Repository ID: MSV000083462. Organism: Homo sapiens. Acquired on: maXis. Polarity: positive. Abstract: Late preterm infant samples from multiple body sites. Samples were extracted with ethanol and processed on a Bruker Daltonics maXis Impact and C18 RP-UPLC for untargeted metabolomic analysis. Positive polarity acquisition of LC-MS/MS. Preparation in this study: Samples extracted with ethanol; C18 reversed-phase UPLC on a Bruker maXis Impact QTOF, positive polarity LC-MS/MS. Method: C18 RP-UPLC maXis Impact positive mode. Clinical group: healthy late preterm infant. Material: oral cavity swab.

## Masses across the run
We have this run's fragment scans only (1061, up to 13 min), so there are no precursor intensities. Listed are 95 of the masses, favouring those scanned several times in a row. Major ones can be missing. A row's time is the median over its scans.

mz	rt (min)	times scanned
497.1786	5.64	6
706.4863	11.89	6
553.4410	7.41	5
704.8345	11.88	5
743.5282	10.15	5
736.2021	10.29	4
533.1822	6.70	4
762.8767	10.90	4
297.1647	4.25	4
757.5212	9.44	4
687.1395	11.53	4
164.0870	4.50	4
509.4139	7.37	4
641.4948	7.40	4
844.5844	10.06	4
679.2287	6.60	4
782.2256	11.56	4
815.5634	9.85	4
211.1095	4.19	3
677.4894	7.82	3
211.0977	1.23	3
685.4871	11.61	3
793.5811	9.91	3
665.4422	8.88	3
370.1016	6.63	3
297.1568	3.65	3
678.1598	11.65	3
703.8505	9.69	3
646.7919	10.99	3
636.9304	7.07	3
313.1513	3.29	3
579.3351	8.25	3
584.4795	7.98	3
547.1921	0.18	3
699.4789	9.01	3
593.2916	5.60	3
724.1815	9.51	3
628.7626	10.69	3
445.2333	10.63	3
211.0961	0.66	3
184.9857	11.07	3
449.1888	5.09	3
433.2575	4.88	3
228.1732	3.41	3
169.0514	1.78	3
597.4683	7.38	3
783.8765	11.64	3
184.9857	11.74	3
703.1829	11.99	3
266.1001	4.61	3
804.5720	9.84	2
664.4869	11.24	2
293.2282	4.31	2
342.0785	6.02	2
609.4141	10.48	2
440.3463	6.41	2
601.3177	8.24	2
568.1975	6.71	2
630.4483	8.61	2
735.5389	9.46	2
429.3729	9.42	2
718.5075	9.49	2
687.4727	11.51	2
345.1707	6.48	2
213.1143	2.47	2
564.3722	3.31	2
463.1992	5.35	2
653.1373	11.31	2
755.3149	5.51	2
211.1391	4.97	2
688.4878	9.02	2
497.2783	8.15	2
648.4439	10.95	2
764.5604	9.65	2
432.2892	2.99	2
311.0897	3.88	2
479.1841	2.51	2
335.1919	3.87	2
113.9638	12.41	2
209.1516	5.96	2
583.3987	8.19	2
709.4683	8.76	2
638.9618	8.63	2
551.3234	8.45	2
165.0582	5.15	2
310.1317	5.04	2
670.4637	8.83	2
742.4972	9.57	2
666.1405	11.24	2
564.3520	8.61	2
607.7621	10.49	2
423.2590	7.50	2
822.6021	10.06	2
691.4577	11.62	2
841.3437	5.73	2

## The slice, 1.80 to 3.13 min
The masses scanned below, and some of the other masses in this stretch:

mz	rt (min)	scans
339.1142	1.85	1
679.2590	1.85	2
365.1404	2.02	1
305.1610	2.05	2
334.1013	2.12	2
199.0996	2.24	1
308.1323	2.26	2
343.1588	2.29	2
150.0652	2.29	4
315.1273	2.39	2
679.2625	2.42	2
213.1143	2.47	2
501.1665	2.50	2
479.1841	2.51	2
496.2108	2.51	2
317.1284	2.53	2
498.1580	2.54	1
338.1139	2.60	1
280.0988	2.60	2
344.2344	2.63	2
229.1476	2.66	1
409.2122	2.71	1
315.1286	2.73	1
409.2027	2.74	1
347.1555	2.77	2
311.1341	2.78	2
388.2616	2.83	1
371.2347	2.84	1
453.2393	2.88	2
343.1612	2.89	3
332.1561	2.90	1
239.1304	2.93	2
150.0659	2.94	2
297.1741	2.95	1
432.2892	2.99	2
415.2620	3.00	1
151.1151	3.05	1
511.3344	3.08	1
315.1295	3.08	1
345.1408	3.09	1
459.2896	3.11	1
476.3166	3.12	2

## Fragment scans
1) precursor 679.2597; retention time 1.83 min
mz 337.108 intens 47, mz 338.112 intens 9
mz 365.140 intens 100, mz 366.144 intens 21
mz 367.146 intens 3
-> Formula candidates: C33H43O15+, score 0.49. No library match.

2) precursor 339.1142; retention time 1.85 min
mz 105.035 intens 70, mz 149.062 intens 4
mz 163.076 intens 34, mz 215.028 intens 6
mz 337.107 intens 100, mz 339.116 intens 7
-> Tentatively Diethylene glycol dibenzoate, O=C(OCCOCCOC(=O)c1ccccc1)c1ccccc1 (C18H18O5, [M+Na]+). What was isolated is the M+2 isotope of that ion. (p = 0.69)

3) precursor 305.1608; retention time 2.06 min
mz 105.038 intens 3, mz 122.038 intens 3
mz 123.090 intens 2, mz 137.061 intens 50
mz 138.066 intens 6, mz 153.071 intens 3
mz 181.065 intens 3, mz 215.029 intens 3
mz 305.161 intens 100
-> Likely Hexaethylene glycol, OCCOCCOCCOCCOCCOCCO (C12H26O7, [M+Na]+). This ion alone may not settle the call. (p = 0.72).
Peaks:
137.061 C8H9O2+

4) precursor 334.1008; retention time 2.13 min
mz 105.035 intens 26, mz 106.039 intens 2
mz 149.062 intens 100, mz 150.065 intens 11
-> No formula scored well. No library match.

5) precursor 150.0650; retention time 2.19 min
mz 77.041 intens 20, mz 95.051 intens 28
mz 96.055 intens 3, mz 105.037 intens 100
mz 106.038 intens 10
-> Best ion formula, uncertain: C7H8N3O+. This scan alone may not settle the call. Much of the strong signal is not assigned to this ion.

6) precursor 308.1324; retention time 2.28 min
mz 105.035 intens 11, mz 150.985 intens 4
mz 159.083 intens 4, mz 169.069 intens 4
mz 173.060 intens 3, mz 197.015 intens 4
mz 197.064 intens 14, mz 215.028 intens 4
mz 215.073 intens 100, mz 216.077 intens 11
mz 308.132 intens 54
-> Formula candidates: C16H22NO3S+, score 0.80. The first would be C16H21NO3S as [M+H]+. If C16H22NO3S+: assigned product ions: 197.064 C10H13O2S+, 169.069 C9H13OS+. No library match.

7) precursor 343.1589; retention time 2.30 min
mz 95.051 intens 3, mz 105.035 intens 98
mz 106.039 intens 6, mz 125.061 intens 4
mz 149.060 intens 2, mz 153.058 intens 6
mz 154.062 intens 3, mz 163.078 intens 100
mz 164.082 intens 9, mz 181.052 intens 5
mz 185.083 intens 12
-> Tentatively Di(propylene glycol) dibenzoate, CC(COCC(C)OC(=O)c1ccccc1)OC(=O)c1ccccc1 (C20H22O5, [M+H]+). (p = 0.60). Likely class: Benzene and substituted derivatives.
Ranked candidates for C20H22O5 [M+H]+:
0.60 Di(propylene glycol) dibenzoate, CC(COCC(C)OC(=O)c1ccccc1)OC(=O)c1ccccc1
0.11 2-(2-benzoyloxypropoxy)propyl benzoate, CC(COC(=O)c1ccccc1)OCC(C)OC(=O)c1ccccc1
0.10 3-(3-benzoyloxypropoxy)propyl benzoate, O=C(OCCCOCCCOC(=O)c1ccccc1)c1ccccc1
0.09 2-(1-benzoyloxypropan-2-yloxy)propyl benzoate, CC(COC(=O)c1ccccc1)OC(C)COC(=O)c1ccccc1
0.10 other
Peaks:
185.083 C9H13O4+
181.052 C9H9O4+
105.035 C7H5O+

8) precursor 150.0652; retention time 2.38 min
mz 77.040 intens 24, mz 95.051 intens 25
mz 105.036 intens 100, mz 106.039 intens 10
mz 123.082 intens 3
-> Best ion formula, uncertain: C7H8N3O+. This scan alone may not settle the call. Much of the strong signal is not assigned to this ion.

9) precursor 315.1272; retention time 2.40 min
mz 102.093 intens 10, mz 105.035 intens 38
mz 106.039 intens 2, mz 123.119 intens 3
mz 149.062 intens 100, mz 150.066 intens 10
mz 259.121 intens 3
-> Best ion formula, uncertain: C18H19O5+. Much of the strong signal is not assigned to this ion.

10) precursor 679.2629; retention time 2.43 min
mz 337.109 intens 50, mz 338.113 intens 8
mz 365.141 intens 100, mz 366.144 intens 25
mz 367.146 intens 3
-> Formula candidates: C33H43O15+, score 0.27. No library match.

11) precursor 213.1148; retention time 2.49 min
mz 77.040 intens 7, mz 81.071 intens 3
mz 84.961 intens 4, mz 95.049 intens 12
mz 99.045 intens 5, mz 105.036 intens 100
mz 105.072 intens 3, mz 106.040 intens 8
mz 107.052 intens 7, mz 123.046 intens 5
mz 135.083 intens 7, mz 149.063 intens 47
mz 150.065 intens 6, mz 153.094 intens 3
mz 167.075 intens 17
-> The ion is C11H17O4+. This scan alone may not settle the call. Much of the strong signal is not assigned to this ion.

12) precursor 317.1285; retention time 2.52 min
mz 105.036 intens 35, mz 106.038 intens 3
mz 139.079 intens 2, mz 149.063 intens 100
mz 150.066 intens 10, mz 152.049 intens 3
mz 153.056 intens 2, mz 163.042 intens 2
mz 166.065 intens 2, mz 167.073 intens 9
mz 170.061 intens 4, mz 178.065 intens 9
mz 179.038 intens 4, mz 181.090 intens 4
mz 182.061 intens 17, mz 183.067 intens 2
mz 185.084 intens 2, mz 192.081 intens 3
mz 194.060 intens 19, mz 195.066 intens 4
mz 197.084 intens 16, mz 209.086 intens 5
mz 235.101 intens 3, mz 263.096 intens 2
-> Best ion formula, uncertain: C18H19O5+. What was isolated is the M+2 isotope of that ion.

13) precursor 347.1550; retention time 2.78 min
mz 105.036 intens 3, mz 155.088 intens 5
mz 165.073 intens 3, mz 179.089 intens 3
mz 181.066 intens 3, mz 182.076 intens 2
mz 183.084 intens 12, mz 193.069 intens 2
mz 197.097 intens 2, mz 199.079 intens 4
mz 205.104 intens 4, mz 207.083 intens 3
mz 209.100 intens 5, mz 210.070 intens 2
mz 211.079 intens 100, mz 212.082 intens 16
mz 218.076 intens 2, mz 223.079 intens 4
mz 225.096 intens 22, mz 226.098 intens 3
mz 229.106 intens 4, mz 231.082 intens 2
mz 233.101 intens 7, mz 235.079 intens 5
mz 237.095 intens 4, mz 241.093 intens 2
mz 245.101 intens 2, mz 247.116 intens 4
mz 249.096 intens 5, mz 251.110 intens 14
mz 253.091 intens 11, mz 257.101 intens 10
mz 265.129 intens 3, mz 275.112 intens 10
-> Formula candidates: C17H23N4O2S+, score 0.21. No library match.

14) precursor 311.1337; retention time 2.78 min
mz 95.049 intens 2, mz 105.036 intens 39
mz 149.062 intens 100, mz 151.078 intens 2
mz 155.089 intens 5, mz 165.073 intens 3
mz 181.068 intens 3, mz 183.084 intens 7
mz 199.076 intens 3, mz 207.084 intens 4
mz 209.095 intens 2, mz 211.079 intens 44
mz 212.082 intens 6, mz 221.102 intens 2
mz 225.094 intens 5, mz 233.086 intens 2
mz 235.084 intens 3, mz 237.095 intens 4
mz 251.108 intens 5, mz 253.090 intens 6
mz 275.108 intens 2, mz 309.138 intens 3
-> Formula candidates: C16H23O4S+, score 0.17. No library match.

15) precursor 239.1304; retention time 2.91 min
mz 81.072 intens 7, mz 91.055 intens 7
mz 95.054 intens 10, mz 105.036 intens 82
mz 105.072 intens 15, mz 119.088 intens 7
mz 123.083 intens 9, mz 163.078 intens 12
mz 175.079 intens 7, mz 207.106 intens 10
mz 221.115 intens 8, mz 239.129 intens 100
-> The ion is C13H19O4+. This scan alone may not settle the call.

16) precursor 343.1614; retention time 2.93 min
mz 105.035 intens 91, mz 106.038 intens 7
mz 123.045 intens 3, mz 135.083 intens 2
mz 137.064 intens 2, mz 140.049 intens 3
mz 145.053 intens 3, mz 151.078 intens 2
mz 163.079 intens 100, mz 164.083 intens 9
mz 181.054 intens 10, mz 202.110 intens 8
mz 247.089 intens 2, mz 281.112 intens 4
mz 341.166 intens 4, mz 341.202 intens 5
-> Best ion formula, uncertain: C19H23N2O4+. This scan alone may not settle the call. (p = 0.55).
Peaks:
105.035 C7H5O+

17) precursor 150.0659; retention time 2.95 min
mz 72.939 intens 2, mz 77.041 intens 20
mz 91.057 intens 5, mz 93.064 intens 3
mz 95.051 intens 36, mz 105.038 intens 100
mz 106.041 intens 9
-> Ion C7H8N3O+, likely [M+H]+ of C7H7N3O; structure open. Much of the strong signal is not assigned to this ion.

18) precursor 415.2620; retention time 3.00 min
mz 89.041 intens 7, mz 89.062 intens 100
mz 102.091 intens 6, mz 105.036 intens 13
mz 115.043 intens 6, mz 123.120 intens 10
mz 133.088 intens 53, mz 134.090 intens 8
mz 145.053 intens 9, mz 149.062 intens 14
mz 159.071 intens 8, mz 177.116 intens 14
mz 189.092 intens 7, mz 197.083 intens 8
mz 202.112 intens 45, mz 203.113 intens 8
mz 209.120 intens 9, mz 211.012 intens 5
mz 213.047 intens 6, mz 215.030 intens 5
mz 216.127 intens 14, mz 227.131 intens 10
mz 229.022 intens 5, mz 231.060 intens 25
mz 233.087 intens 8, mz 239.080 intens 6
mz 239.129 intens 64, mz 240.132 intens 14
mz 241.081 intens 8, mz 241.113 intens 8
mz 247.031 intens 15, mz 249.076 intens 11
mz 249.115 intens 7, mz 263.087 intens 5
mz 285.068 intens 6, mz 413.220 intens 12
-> Best ion formula, uncertain: C24H35N2O4+. This ion alone may not settle the call. (p = 0.50).
Peaks:
249.115 C14H17O4+
239.129 C13H19O4+
197.083 C10H13O4+
189.092 C12H13O2+
149.062 C9H9O2+
102.091 C5H12NO+

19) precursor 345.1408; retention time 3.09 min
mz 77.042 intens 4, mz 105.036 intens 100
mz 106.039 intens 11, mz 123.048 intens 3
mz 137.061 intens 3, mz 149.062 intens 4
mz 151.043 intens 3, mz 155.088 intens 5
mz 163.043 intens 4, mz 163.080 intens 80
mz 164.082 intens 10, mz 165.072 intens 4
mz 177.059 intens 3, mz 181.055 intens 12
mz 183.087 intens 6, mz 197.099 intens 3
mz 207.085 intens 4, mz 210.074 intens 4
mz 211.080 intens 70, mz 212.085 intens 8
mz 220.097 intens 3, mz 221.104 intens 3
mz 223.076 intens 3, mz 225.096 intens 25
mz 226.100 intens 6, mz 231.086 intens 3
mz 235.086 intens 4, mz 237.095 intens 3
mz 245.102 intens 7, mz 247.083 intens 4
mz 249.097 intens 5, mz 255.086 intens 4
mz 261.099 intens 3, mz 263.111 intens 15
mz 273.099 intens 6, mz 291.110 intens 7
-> The ion is C16H22N2NaO5+. This ion alone may not settle the call. Much of the strong signal is not assigned to this ion.

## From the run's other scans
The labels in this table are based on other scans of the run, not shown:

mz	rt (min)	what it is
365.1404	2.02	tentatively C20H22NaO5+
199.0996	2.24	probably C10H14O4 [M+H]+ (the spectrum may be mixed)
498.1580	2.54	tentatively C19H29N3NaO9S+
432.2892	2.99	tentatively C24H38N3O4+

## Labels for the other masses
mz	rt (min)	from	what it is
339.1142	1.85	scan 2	perhaps an isotope peak of C18H18NaO5+
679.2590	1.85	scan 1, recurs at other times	no label (perhaps background, or a peak's tail)
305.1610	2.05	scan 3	likely Hexaethylene glycol, C12H26O7 [M+Na]+, usually a lab contaminant
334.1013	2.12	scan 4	no label
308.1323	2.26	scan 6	no label
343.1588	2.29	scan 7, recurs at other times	tentatively Di(propylene glycol) dibenzoate, C20H22O5 [M+H]+, usually a lab contaminant (perhaps background, or a peak's tail)
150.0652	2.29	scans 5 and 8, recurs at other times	tentatively C7H8N3O+ (the spectrum may be mixed) (perhaps background, or a peak's tail)
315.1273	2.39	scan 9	tentatively C18H19O5+ (the spectrum may be mixed)
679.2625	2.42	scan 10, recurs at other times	no label (perhaps background, or a peak's tail)
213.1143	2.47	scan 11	probably C11H17O4+ (the spectrum may be mixed)
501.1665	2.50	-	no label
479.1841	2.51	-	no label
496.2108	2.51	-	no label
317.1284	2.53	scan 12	perhaps an isotope peak of C18H19O5+
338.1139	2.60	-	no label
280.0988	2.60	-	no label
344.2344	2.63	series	likely a PEG-type polymer or detergent, in a series with steps of C2H4O
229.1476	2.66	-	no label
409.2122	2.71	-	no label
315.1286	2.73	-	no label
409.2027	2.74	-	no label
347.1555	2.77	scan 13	no label
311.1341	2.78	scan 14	no label
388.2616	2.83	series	likely a PEG-type polymer or detergent, in a series with steps of C2H4O
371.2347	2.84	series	likely a PEG-type polymer or detergent, in a series with steps of C2H4O
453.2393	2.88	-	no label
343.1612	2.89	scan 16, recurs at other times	tentatively C19H23N2O4+ (perhaps background, or a peak's tail)
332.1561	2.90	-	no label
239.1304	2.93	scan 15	probably C13H19O4+
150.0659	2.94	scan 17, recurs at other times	probably C7H7N3O [M+H]+ (the spectrum may be mixed) (perhaps background, or a peak's tail)
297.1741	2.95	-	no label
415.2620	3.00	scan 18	tentatively C24H35N2O4+
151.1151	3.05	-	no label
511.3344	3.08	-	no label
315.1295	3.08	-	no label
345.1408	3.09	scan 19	probably C16H22N2NaO5+ (the spectrum may be mixed)
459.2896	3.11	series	likely a PEG-type polymer or detergent, in a series with steps of C2H4O
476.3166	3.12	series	likely a PEG-type polymer or detergent, in a series with steps of C2H4O